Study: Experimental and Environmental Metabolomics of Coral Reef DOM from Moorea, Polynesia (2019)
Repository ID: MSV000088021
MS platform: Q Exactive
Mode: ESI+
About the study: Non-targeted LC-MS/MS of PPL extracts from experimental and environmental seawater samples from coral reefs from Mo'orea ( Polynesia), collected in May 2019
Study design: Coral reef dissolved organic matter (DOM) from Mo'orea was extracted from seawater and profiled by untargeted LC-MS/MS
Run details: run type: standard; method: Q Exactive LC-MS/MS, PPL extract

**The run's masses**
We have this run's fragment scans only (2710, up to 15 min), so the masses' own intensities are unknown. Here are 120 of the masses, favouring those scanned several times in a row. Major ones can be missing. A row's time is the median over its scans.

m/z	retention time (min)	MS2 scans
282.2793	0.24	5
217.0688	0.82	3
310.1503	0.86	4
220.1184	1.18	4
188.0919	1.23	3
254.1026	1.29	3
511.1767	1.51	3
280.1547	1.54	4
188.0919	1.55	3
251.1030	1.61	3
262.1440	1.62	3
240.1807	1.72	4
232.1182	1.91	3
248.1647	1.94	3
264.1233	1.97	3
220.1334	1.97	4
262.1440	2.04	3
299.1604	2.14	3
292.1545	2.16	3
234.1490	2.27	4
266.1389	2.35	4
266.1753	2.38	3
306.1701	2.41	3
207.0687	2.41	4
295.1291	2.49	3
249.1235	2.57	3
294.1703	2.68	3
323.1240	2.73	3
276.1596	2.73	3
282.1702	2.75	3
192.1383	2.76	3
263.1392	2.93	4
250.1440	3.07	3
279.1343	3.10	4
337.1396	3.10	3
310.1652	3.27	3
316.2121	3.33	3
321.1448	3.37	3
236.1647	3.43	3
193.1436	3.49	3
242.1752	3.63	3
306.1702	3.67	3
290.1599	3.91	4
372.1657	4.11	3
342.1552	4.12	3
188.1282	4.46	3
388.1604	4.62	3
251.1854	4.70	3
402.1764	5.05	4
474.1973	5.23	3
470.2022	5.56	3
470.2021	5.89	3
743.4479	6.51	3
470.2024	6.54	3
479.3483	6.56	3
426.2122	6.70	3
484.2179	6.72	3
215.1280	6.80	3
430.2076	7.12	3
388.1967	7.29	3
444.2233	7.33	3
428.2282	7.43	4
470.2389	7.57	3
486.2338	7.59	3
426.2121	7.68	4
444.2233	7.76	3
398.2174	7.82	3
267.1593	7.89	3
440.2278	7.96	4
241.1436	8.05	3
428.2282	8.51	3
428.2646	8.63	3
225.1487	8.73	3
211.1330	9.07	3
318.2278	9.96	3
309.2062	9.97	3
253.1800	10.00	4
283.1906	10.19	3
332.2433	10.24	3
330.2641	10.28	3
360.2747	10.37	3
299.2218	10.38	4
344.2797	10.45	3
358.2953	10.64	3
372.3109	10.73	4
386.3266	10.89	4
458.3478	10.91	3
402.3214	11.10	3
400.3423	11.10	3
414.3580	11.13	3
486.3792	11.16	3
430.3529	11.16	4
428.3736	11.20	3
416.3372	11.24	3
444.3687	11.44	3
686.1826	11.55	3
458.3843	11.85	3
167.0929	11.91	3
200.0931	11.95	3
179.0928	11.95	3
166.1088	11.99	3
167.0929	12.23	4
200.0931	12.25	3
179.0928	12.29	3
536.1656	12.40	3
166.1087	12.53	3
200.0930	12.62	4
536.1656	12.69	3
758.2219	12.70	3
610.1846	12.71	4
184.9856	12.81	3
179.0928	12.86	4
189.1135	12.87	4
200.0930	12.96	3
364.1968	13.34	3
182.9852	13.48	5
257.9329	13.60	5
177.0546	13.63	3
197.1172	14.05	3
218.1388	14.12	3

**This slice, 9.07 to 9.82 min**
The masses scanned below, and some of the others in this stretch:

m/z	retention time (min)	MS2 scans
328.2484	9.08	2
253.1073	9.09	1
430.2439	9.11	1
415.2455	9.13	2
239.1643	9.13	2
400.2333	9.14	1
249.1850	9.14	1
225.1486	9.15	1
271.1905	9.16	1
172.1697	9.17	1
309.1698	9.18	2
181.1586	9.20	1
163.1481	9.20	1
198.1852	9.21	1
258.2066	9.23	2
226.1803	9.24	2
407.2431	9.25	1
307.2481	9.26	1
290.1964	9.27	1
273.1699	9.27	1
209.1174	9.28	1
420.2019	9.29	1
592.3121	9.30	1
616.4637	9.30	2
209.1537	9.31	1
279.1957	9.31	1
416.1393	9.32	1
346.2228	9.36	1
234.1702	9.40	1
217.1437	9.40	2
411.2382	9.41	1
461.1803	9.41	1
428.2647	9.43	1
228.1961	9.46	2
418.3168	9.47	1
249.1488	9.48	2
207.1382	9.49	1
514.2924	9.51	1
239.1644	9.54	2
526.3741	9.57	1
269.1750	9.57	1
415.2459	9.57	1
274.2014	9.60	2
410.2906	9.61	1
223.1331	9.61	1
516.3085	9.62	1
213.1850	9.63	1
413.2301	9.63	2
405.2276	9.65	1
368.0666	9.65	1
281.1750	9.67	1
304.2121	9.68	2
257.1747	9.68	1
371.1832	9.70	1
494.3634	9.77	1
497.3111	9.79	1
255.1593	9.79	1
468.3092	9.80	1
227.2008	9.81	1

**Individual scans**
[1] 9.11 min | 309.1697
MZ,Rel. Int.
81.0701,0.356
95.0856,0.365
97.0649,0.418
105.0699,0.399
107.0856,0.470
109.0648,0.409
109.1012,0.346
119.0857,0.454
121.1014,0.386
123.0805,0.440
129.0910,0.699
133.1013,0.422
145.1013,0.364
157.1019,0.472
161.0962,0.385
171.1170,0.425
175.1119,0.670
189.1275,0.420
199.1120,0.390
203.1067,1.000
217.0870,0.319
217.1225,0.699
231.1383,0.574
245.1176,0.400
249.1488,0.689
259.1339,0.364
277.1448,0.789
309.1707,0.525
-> The ion is C17H25O5+.
Annotated peaks:
  81.0701: C6H9+
  95.0856: C7H11+
  97.0649: C6H9O+
  105.0699: C8H9+
  107.0856: C8H11+
  109.0648: C7H9O+
  109.1012: C8H13+
  119.0857: C9H11+
  121.1014: C9H13+
  123.0805: C8H11O+
  129.0910: C7H13O2+
  133.1013: C10H13+
  145.1013: C11H13+
  157.1019: C12H13+
  161.0962: C11H13O+
  171.1170: C13H15+
  175.1119: C12H15O+
  189.1275: C13H17O+
  199.1120: C14H15O+
  203.1067: C13H15O2+
  217.1225: C14H17O2+
  231.1383: C15H19O2+
  245.1176: C15H17O3+
  249.1488: C15H21O3+
  259.1339: C16H19O3+
  309.1707: precursor

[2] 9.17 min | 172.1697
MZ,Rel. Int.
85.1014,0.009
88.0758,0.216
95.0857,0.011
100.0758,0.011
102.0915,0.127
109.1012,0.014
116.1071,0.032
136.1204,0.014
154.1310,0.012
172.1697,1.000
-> Likely formula C10H21NO ([M+H]+, ion C10H22NO+).
Chance of each structure for C10H21NO [M+H]+:
  0.20 Decanamide, CCCCCCCCCC(N)=O
  0.80 not listed
Annotated peaks:
  85.1014: C6H13+
  88.0758: C4H10NO+
  95.0857: C7H11+
  100.0758: C5H10NO+
  102.0915: C5H12NO+
  109.1012: C8H13+
  116.1071: C6H14NO+
  172.1697: precursor

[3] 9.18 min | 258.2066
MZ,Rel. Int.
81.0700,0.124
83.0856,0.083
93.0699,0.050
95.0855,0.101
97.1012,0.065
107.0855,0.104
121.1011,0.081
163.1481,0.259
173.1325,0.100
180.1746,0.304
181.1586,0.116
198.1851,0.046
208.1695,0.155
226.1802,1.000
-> The ion is C14H28NO3+. Class: Fatty Acyls.
Annotated peaks:
  81.0700: C6H9+
  83.0856: C6H11+
  93.0699: C7H9+
  95.0855: C7H11+
  97.1012: C7H13+
  107.0855: C8H11+
  121.1011: C9H13+
  163.1481: C12H19+
  173.1325: C13H17+
  180.1746: C12H22N+
  181.1586: C12H21O+
  198.1851: C12H24NO+
  208.1695: C13H22NO+
  226.1802: C13H24NO2+

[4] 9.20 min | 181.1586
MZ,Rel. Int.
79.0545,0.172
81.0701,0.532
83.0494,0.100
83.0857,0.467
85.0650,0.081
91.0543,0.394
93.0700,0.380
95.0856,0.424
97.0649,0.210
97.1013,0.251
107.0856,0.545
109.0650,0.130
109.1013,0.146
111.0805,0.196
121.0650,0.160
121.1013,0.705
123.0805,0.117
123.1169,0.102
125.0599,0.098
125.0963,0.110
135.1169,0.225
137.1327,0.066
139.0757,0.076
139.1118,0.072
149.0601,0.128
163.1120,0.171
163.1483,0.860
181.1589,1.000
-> The ion is C12H21O+.
Annotated peaks:
  79.0545: C6H7+
  81.0701: C6H9+
  83.0494: C5H7O+
  83.0857: C6H11+
  85.0650: C5H9O+
  91.0543: C7H7+
  93.0700: C7H9+
  95.0856: C7H11+
  97.0649: C6H9O+
  97.1013: C7H13+
  107.0856: C8H11+
  109.0650: C7H9O+
  109.1013: C8H13+
  111.0805: C7H11O+
  121.1013: C9H13+
  123.0805: C8H11O+
  123.1169: C9H15+
  125.0963: C8H13O+
  135.1169: C10H15+
  137.1327: C10H17+
  139.1118: C9H15O+
  163.1483: C12H19+
  181.1589: precursor

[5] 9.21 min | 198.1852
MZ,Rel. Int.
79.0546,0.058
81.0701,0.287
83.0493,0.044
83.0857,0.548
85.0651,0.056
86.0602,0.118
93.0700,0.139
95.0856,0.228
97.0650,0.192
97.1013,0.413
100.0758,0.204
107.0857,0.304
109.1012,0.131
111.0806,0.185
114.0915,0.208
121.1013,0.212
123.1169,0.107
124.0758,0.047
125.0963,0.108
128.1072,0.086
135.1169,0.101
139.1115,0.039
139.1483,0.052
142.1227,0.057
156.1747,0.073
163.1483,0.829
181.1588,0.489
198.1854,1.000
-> The ion is C12H24NO+.
Annotated peaks:
  79.0546: C6H7+
  81.0701: C6H9+
  83.0493: C5H7O+
  83.0857: C6H11+
  85.0651: C5H9O+
  86.0602: C4H8NO+
  93.0700: C7H9+
  95.0856: C7H11+
  97.0650: C6H9O+
  97.1013: C7H13+
  100.0758: C5H10NO+
  107.0857: C8H11+
  109.1012: C8H13+
  111.0806: C7H11O+
  114.0915: C6H12NO+
  121.1013: C9H13+
  123.1169: C9H15+
  125.0963: C8H13O+
  128.1072: C7H14NO+
  135.1169: C10H15+
  139.1115: C9H15O+
  139.1483: C10H19+
  142.1227: C8H16NO+
  156.1747: C10H22N+
  163.1483: C12H19+
  181.1588: C12H21O+
  198.1854: precursor

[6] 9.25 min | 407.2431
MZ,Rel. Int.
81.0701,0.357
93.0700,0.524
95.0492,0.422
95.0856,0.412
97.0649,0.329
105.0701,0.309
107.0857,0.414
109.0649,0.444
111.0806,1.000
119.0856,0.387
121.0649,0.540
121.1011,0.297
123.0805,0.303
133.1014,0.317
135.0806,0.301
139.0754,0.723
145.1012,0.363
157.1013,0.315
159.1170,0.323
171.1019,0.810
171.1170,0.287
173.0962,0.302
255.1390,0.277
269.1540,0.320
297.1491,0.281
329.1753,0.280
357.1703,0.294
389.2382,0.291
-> The ion is C23H35O6+.
Annotated peaks:
  81.0701: C6H9+
  93.0700: C7H9+
  95.0492: C6H7O+
  95.0856: C7H11+
  97.0649: C6H9O+
  105.0701: C8H9+
  107.0857: C8H11+
  109.0649: C7H9O+
  111.0806: C7H11O+
  119.0856: C9H11+
  121.0649: C8H9O+
  121.1011: C9H13+
  123.0805: C8H11O+
  133.1014: C10H13+
  135.0806: C9H11O+
  139.0754: C8H11O2+
  145.1012: C11H13+
  157.1013: C12H13+
  159.1170: C12H15+
  171.1019: C9H15O3+
  171.1170: C13H15+
  173.0962: C12H13O+
  329.1753: C20H25O4+

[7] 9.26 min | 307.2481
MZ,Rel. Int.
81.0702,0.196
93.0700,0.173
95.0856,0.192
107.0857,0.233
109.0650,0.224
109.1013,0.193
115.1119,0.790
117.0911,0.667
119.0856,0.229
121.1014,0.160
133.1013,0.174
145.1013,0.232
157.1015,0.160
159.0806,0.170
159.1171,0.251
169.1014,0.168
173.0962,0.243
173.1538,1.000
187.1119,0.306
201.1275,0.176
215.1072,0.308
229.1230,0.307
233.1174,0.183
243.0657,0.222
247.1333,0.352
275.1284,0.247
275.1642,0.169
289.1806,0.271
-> Likely formula C16H34O5 ([M+H]+, ion C16H35O5+).
Chance of each structure for C16H34O5 [M+H]+:
  0.09 CCCCOCC(C)OCC(C)OCC(C)OCC(C)O
  0.04 2-[2-[2-(2-butoxypropoxy)propoxy]propoxy]propan-1-ol, CCCCOC(C)COC(C)COC(C)COC(C)CO
  0.87 not listed
Annotated peaks:
  81.0702: C6H9+
  93.0700: C7H9+
  95.0856: C7H11+
  107.0857: C8H11+
  109.0650: C7H9O+
  109.1013: C8H13+
  115.1119: C7H15O+
  117.0911: C6H13O2+
  119.0856: C9H11+
  121.1014: C9H13+
  133.1013: C10H13+
  145.1013: C11H13+
  159.1171: C12H15+
  173.1538: C10H21O2+

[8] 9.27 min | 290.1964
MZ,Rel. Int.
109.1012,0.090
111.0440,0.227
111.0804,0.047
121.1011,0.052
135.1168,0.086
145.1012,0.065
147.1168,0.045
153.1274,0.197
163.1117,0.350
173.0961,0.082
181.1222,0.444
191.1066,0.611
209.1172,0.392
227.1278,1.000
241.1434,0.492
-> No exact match. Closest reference: 4-Oxododecanedioic acid, O=C(O)CCCCCCCC(=O)CCC(=O)O ([M+NH4]+ 262.1649), shifted by +28.0313 (+C2H4). 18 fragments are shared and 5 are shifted. That gives C14H24O5 ([M+NH4]+). Treat the relationship as a lead only.
Annotated peaks:
  109.1012: C8H13+
  111.0440: C6H7O2+
  111.0804: C7H11O+
  121.1011: C9H13+
  135.1168: C10H15+
  145.1012: C11H13+
  147.1168: C11H15+
  153.1274: C10H17O+
  163.1117: C11H15O+
  173.0961: C12H13O+
  181.1222: C11H17O2+
  191.1066: C12H15O2+
  209.1172: C12H17O3+
  227.1278: C12H19O4+

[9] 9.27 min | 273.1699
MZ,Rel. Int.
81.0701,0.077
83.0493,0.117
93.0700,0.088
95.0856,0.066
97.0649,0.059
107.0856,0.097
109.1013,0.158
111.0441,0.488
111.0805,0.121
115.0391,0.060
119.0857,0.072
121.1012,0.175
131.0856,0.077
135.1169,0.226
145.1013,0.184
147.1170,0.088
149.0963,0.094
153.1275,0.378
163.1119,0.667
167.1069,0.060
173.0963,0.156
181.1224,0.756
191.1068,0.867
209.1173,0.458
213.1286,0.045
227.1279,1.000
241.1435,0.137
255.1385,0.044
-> Elutes with scan 8, and together they fit one molecule, C14H24O5, as [M+NH4]+ there and [M+H]+ here. The ion is then C14H25O5+.
Annotated peaks:
  81.0701: C6H9+
  83.0493: C5H7O+
  93.0700: C7H9+
  95.0856: C7H11+
  97.0649: C6H9O+
  107.0856: C8H11+
  109.1013: C8H13+
  111.0441: C6H7O2+
  111.0805: C7H11O+
  115.0391: C5H7O3+
  119.0857: C9H11+
  121.1012: C9H13+
  131.0856: C10H11+
  135.1169: C10H15+
  145.1013: C11H13+
  147.1170: C11H15+
  149.0963: C10H13O+
  153.1275: C10H17O+
  163.1119: C11H15O+
  167.1069: C10H15O2+
  173.0963: C12H13O+
  181.1224: C11H17O2+
  191.1068: C12H15O2+
  209.1173: C12H17O3+
  227.1279: C12H19O4+
  241.1435: C13H21O4+

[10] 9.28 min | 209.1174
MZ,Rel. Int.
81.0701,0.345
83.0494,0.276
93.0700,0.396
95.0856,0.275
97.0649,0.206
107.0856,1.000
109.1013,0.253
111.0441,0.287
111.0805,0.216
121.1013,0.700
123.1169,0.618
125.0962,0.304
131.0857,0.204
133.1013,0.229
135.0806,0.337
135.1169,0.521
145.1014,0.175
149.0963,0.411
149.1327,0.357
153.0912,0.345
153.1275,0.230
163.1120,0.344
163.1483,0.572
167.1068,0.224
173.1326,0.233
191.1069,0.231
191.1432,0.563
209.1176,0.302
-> The ion is C12H17O3+.
Annotated peaks:
  81.0701: C6H9+
  83.0494: C5H7O+
  93.0700: C7H9+
  95.0856: C7H11+
  97.0649: C6H9O+
  107.0856: C8H11+
  109.1013: C8H13+
  111.0441: C6H7O2+
  111.0805: C7H11O+
  121.1013: C9H13+
  123.1169: C9H15+
  125.0962: C8H13O+
  131.0857: C10H11+
  133.1013: C10H13+
  135.0806: C9H11O+
  135.1169: C10H15+
  145.1014: C11H13+
  149.0963: C10H13O+
  153.0912: C9H13O2+
  153.1275: C10H17O+
  163.1120: C11H15O+
  167.1068: C10H15O2+
  191.1069: C12H15O2+
  209.1176: precursor

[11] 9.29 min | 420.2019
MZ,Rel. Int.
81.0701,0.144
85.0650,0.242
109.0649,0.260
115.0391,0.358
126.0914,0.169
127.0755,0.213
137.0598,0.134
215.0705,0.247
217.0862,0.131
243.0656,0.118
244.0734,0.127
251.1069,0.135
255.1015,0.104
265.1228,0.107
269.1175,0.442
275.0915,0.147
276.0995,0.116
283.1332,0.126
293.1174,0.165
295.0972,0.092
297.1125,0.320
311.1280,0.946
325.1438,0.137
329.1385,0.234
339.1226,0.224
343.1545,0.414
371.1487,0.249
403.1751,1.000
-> Likely formula C22H26O7 ([M+NH4]+, ion C22H30NO7+).
Annotated peaks:
  81.0701: C6H9+
  85.0650: C5H9O+
  109.0649: C7H9O+
  115.0391: C5H7O3+
  127.0755: C7H11O2+
  137.0598: C8H9O2+
  215.0705: C13H11O3+
  217.0862: C13H13O3+
  243.0656: C14H11O4+
  244.0734: C14H12O4+•
  255.1015: C16H15O3+
  269.1175: C17H17O3+
  275.0915: C15H15O5+
  276.0995: C15H16O5+•
  283.1332: C18H19O3+
  293.1174: C19H17O3+
  311.1280: C19H19O4+
  325.1438: C20H21O4+
  329.1385: C19H21O5+
  339.1226: C20H19O5+
  343.1545: C20H23O5+
  371.1487: C21H23O6+
  403.1751: C22H27O7+

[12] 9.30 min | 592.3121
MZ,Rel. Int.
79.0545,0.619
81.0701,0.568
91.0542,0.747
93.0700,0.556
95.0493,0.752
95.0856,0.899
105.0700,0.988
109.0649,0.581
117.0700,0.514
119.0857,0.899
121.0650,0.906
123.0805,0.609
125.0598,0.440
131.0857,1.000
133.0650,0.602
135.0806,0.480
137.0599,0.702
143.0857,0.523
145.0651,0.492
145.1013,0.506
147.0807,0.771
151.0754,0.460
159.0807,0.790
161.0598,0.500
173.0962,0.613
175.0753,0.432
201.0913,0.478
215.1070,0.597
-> Likely formula C31H42O10 ([M+NH4]+, ion C31H46NO10+).
Annotated peaks:
  79.0545: C6H7+
  81.0701: C6H9+
  91.0542: C7H7+
  93.0700: C7H9+
  95.0493: C6H7O+
  95.0856: C7H11+
  105.0700: C8H9+
  109.0649: C7H9O+
  117.0700: C9H9+
  119.0857: C9H11+
  121.0650: C8H9O+
  123.0805: C8H11O+
  125.0598: C7H9O2+
  131.0857: C10H11+
  133.0650: C9H9O+
  135.0806: C9H11O+
  137.0599: C8H9O2+
  143.0857: C11H11+
  145.0651: C10H9O+
  145.1013: C11H13+
  147.0807: C10H11O+
  151.0754: C9H11O2+
  159.0807: C11H11O+
  161.0598: C10H9O2+
  173.0962: C12H13O+
  175.0753: C11H11O2+
  201.0913: C13H13O2+
  215.1070: C14H15O2+

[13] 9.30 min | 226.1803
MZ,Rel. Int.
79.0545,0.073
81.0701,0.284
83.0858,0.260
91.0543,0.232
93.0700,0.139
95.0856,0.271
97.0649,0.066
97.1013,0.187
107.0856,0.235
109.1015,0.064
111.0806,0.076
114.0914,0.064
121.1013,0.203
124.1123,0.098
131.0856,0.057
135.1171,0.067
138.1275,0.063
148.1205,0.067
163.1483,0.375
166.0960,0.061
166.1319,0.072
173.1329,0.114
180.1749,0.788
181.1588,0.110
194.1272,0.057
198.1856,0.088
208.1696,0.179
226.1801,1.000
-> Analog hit: Brassylic acid | O=C(O)CCCCCCCCCCCC(=O)O | [M+H-H2O]+ | delta -0.9840 | +HN -O. (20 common, 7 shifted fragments) Ion formula C13H24NO2+. Treat the relationship as a lead only.
Annotated peaks:
  79.0545: C6H7+
  81.0701: C6H9+
  83.0858: C6H11+
  91.0543: C7H7+
  93.0700: C7H9+
  95.0856: C7H11+
  97.0649: C6H9O+
  97.1013: C7H13+
  107.0856: C8H11+
  109.1015: C8H13+
  111.0806: C7H11O+
  114.0914: C6H12NO+
  121.1013: C9H13+
  124.1123: C8H14N+
  131.0856: C10H11+
  135.1171: C10H15+
  138.1275: C9H16N+
  163.1483: C12H19+
  173.1329: C13H17+
  180.1749: C12H22N+
  181.1588: C12H21O+
  208.1696: C13H22NO+
  226.1801: precursor

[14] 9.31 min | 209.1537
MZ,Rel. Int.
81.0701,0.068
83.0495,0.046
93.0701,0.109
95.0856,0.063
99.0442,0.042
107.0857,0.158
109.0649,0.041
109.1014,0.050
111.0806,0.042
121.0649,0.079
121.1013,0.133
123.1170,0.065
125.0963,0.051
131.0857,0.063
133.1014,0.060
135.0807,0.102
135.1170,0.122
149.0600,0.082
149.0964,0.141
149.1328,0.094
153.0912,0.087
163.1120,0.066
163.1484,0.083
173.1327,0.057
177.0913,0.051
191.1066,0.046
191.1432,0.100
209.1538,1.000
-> The ion is C13H21O2+.
Annotated peaks:
  81.0701: C6H9+
  83.0495: C5H7O+
  93.0701: C7H9+
  95.0856: C7H11+
  99.0442: C5H7O2+
  107.0857: C8H11+
  109.0649: C7H9O+
  109.1014: C8H13+
  111.0806: C7H11O+
  121.0649: C8H9O+
  121.1013: C9H13+
  123.1170: C9H15+
  125.0963: C8H13O+
  131.0857: C10H11+
  133.1014: C10H13+
  135.0807: C9H11O+
  135.1170: C10H15+
  149.0964: C10H13O+
  149.1328: C11H17+
  153.0912: C9H13O2+
  163.1120: C11H15O+
  163.1484: C12H19+
  173.1327: C13H17+
  191.1432: C13H19O+
  209.1538: precursor

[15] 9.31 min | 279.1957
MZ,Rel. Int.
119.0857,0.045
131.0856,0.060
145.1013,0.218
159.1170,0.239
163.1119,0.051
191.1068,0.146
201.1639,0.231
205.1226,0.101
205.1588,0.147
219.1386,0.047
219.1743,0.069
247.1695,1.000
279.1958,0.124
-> The ion is C17H27O3+.
Annotated peaks:
  119.0857: C9H11+
  131.0856: C10H11+
  145.1013: C11H13+
  159.1170: C12H15+
  163.1119: C11H15O+
  191.1068: C12H15O2+
  201.1639: C15H21+
  205.1226: C13H17O2+
  205.1588: C14H21O+
  219.1386: C14H19O2+
  219.1743: C15H23O+
  247.1695: C16H23O2+
  279.1958: precursor

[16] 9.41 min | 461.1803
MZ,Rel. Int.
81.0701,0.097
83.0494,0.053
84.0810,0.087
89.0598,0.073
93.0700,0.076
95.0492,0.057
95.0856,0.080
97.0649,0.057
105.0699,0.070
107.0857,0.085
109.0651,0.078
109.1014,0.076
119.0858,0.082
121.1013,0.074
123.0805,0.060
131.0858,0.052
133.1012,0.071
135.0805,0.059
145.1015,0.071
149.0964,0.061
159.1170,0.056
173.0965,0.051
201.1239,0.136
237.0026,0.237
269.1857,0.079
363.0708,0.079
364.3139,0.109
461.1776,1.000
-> Low-mass fragments fit 159.1170 C12H15+, 149.0964 C10H13O+, 145.1015 C11H13+, 135.0805 C9H11O+, 133.1012 C10H13+, 131.0858 C10H11+, 123.0805 C8H11O+, 121.1013 C9H13+, 119.0858 C9H11+, 109.1014 C8H13+, 109.0651 C7H9O+, 107.0857 C8H11+, 105.0699 C8H9+, 97.0649 C6H9O+, 95.0856 C7H11+, 95.0492 C6H7O+, 93.0700 C7H9+, 89.0598 C4H9O2+, 84.0810 C5H10N+, 83.0494 C5H7O+, 81.0701 C6H9+. Possible markers: 89.0598 (polyethylene glycol unit), 84.0810 (lysine or pipecolate immonium).

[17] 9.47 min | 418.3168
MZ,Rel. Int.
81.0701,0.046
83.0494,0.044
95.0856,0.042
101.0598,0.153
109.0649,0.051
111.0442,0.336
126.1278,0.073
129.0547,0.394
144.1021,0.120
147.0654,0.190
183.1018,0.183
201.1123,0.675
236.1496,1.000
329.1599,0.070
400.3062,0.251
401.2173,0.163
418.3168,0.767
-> [M+H]+ of LDGTS 12:0, C22H43NO6 (rule-based lipid annotation).
Annotated peaks:
  81.0701: C6H9+
  83.0494: C5H7O+
  95.0856: C7H11+
  101.0598: C5H9O2+
  109.0649: C7H9O+
  111.0442: C6H7O2+
  126.1278: C8H16N+
  129.0547: C6H9O3+
  144.1021: C7H14NO2+
  147.0654: C6H11O4+
  183.1018: C10H15O3+
  201.1123: C10H17O4+
  236.1496: C10H22NO5+
  400.3062: C22H42NO5+
  418.3168: precursor

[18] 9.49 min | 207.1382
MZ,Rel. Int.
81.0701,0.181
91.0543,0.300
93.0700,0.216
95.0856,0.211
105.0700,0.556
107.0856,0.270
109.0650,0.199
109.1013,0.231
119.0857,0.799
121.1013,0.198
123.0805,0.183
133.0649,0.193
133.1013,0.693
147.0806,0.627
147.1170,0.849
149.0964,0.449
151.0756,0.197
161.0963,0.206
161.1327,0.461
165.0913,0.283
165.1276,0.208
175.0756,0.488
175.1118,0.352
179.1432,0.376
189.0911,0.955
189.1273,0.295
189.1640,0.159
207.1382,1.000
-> The ion is C13H19O2+.
Annotated peaks:
  81.0701: C6H9+
  91.0543: C7H7+
  93.0700: C7H9+
  95.0856: C7H11+
  105.0700: C8H9+
  107.0856: C8H11+
  109.0650: C7H9O+
  109.1013: C8H13+
  119.0857: C9H11+
  121.1013: C9H13+
  123.0805: C8H11O+
  133.0649: C9H9O+
  133.1013: C10H13+
  147.0806: C10H11O+
  147.1170: C11H15+
  149.0964: C10H13O+
  151.0756: C9H11O2+
  161.0963: C11H13O+
  161.1327: C12H17+
  165.0913: C10H13O2+
  165.1276: C11H17O+
  175.1118: C12H15O+
  179.1432: C12H19O+
  189.1273: C13H17O+
  207.1382: precursor

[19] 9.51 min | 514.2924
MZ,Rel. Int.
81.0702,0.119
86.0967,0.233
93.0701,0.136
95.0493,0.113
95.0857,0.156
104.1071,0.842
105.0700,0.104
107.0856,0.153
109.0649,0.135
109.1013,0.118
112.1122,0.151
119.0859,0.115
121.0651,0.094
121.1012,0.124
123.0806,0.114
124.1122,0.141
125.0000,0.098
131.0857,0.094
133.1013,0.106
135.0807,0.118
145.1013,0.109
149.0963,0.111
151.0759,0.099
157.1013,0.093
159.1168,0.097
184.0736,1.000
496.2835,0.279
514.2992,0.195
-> Lipid: LPC 18:5 (C26H44NO7P, [M+H]+).
Annotated peaks:
  81.0702: C6H9+
  86.0967: C5H12N+
  93.0701: C7H9+
  95.0493: C6H7O+
  95.0857: C7H11+
  104.1071: C5H14NO+
  105.0700: C8H9+
  107.0856: C8H11+
  109.0649: C7H9O+
  109.1013: C8H13+
  112.1122: C7H14N+
  119.0859: C9H11+
  121.0651: C8H9O+
  121.1012: C9H13+
  123.0806: C8H11O+
  124.1122: C8H14N+
  125.0000: C2H6O4P+
  131.0857: C10H11+
  133.1013: C10H13+
  135.0807: C9H11O+
  145.1013: C11H13+
  149.0963: C10H13O+
  151.0759: C9H11O2+
  157.1013: C12H13+
  159.1168: C12H15+
  184.0736: C5H15NO4P+
  496.2835: C26H43NO6P+
  514.2992: precursor

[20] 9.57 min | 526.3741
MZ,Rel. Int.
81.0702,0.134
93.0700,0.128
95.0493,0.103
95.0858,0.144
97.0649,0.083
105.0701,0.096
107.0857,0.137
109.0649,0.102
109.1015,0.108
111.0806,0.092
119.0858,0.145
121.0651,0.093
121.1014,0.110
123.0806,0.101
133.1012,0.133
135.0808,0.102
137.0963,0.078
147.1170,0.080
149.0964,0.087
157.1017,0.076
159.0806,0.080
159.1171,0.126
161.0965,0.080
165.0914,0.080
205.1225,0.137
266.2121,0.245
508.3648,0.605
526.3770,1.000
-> Best ion formula, uncertain: C29H52NO7+.
Annotated peaks:
  81.0702: C6H9+
  93.0700: C7H9+
  95.0493: C6H7O+
  95.0858: C7H11+
  97.0649: C6H9O+
  105.0701: C8H9+
  107.0857: C8H11+
  109.0649: C7H9O+
  109.1015: C8H13+
  111.0806: C7H11O+
  119.0858: C9H11+
  121.0651: C8H9O+
  121.1014: C9H13+
  123.0806: C8H11O+
  133.1012: C10H13+
  135.0808: C9H11O+
  137.0963: C9H13O+
  147.1170: C11H15+
  149.0964: C10H13O+
  157.1017: C12H13+
  159.0806: C11H11O+
  159.1171: C12H15+
  161.0965: C11H13O+
  165.0914: C10H13O2+
  205.1225: C13H17O2+
  266.2121: C16H28NO2+
  508.3648: C29H50NO6+
  526.3770: precursor

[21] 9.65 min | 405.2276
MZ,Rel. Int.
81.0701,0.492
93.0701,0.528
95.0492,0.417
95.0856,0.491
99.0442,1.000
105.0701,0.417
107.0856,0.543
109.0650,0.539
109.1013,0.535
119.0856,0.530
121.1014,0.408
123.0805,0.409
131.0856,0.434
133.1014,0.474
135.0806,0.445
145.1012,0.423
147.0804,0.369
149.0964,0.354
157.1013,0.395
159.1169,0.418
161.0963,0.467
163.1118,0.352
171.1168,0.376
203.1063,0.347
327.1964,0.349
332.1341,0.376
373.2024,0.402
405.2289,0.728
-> The ion is C23H33O6+.
Annotated peaks:
  81.0701: C6H9+
  93.0701: C7H9+
  95.0492: C6H7O+
  95.0856: C7H11+
  99.0442: C5H7O2+
  105.0701: C8H9+
  107.0856: C8H11+
  109.0650: C7H9O+
  109.1013: C8H13+
  119.0856: C9H11+
  121.1014: C9H13+
  123.0805: C8H11O+
  131.0856: C10H11+
  133.1014: C10H13+
  135.0806: C9H11O+
  145.1012: C11H13+
  147.0804: C10H11O+
  149.0964: C10H13O+
  157.1013: C12H13+
  159.1169: C12H15+
  161.0963: C11H13O+
  163.1118: C11H15O+
  171.1168: C13H15+
  203.1063: C13H15O2+
  327.1964: C21H27O3+
  373.2024: C22H29O5+
  405.2289: precursor

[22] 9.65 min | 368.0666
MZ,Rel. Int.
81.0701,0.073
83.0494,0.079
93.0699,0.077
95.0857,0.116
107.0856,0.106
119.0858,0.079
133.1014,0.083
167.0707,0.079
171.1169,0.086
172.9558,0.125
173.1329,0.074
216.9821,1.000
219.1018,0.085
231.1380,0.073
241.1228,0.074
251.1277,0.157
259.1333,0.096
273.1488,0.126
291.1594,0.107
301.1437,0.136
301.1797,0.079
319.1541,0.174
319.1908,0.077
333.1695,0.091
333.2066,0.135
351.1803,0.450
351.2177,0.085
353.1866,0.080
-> Low-mass fragments fit 167.0707 C9H11O3+, 133.1014 C10H13+, 119.0858 C9H11+, 107.0856 C8H11+, 95.0857 C7H11+, 93.0699 C7H9+, 83.0494 C5H7O+, 81.0701 C6H9+.

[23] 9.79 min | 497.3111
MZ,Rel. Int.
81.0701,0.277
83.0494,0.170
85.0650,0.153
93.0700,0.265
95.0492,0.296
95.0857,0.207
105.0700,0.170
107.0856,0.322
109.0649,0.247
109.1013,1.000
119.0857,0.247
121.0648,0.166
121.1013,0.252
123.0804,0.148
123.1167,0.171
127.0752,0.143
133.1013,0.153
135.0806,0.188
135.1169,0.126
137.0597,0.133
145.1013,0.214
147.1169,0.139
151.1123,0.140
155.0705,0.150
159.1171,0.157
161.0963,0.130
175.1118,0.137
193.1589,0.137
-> The ion is C27H45O8+.
Annotated peaks:
  81.0701: C6H9+
  83.0494: C5H7O+
  85.0650: C5H9O+
  93.0700: C7H9+
  95.0492: C6H7O+
  95.0857: C7H11+
  105.0700: C8H9+
  107.0856: C8H11+
  109.0649: C7H9O+
  109.1013: C8H13+
  119.0857: C9H11+
  121.0648: C8H9O+
  121.1013: C9H13+
  123.0804: C8H11O+
  123.1167: C9H15+
  127.0752: C7H11O2+
  133.1013: C10H13+
  135.0806: C9H11O+
  135.1169: C10H15+
  137.0597: C8H9O2+
  145.1013: C11H13+
  147.1169: C11H15+
  151.1123: C10H15O+
  155.0705: C8H11O3+
  159.1171: C12H15+
  161.0963: C11H13O+
  175.1118: C12H15O+
  193.1589: C13H21O+

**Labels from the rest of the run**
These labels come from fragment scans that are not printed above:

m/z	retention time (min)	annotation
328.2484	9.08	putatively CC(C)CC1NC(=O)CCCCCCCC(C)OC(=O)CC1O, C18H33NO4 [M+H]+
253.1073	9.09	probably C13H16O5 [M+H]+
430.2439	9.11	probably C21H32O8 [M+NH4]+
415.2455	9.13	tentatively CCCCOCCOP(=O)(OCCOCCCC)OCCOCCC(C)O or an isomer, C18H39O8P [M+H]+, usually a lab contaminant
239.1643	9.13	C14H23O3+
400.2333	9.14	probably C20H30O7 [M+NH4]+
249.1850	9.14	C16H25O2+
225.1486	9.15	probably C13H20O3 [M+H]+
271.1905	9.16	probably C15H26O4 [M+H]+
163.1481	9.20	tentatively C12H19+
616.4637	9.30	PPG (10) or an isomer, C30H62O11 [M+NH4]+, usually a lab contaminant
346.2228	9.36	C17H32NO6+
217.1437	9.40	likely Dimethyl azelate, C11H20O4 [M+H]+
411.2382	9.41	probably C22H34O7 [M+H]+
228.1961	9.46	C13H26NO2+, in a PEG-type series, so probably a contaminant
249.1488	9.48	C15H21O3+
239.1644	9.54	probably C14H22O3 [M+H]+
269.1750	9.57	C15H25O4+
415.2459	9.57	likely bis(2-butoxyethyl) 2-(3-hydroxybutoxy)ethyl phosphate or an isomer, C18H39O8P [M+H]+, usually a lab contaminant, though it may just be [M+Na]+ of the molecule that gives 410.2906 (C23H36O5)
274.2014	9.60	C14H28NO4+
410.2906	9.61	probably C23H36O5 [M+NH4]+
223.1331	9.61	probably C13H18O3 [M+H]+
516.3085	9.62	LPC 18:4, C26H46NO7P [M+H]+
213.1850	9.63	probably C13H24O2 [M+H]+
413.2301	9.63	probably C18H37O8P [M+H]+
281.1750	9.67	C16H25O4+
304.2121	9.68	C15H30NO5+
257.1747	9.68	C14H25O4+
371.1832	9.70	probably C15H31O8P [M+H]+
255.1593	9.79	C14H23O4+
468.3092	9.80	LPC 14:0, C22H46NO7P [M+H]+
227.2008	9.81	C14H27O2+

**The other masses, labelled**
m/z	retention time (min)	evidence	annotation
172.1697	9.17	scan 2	probably C10H21NO [M+H]+
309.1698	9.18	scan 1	C17H25O5+
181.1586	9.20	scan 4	C12H21O+
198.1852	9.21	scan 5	C12H24NO+
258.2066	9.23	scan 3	C14H28NO3+
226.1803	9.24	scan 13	C13H24NO2+
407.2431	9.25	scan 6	C23H35O6+
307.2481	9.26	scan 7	probably C16H34O5 [M+H]+
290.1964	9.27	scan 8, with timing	probably [M+NH4]+ of the molecule that gives 273.1699 (C14H24O5)
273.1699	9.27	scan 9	probably C14H24O5 [M+H]+
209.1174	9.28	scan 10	C12H17O3+
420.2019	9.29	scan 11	probably C22H26O7 [M+NH4]+
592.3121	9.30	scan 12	probably C31H42O10 [M+NH4]+
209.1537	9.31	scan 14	C13H21O2+
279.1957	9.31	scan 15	C17H27O3+
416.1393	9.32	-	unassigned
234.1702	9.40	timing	probably [M+NH4]+ of the molecule that gives 217.1437 (likely Dimethyl azelate)
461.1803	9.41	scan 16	unassigned
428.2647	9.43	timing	probably [M+NH4]+ of the molecule that gives 411.2382 (C22H34O7)
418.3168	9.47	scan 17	LDGTS 12:0, C22H43NO6 [M+H]+
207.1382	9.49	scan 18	C13H19O2+
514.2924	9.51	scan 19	LPC 18:5, C26H44NO7P [M+H]+
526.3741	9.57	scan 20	tentatively C29H52NO7+
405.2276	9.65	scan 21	C23H33O6+
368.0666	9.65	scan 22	unassigned
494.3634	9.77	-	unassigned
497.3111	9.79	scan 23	C27H45O8+

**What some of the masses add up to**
- At 9.27 min, 2 masses probably come from one molecule, C14H24O5: 273.1699 [M+H]+ and 290.1964 [M+NH4]+.
- At 9.40 min, 2 masses probably come from one molecule, likely Dimethyl azelate (C11H20O4): 217.1437 [M+H]+ and 234.1702 [M+NH4]+.
- At 9.41 min, 2 masses probably come from one molecule, C22H34O7: 411.2382 [M+H]+ and 428.2647 [M+NH4]+.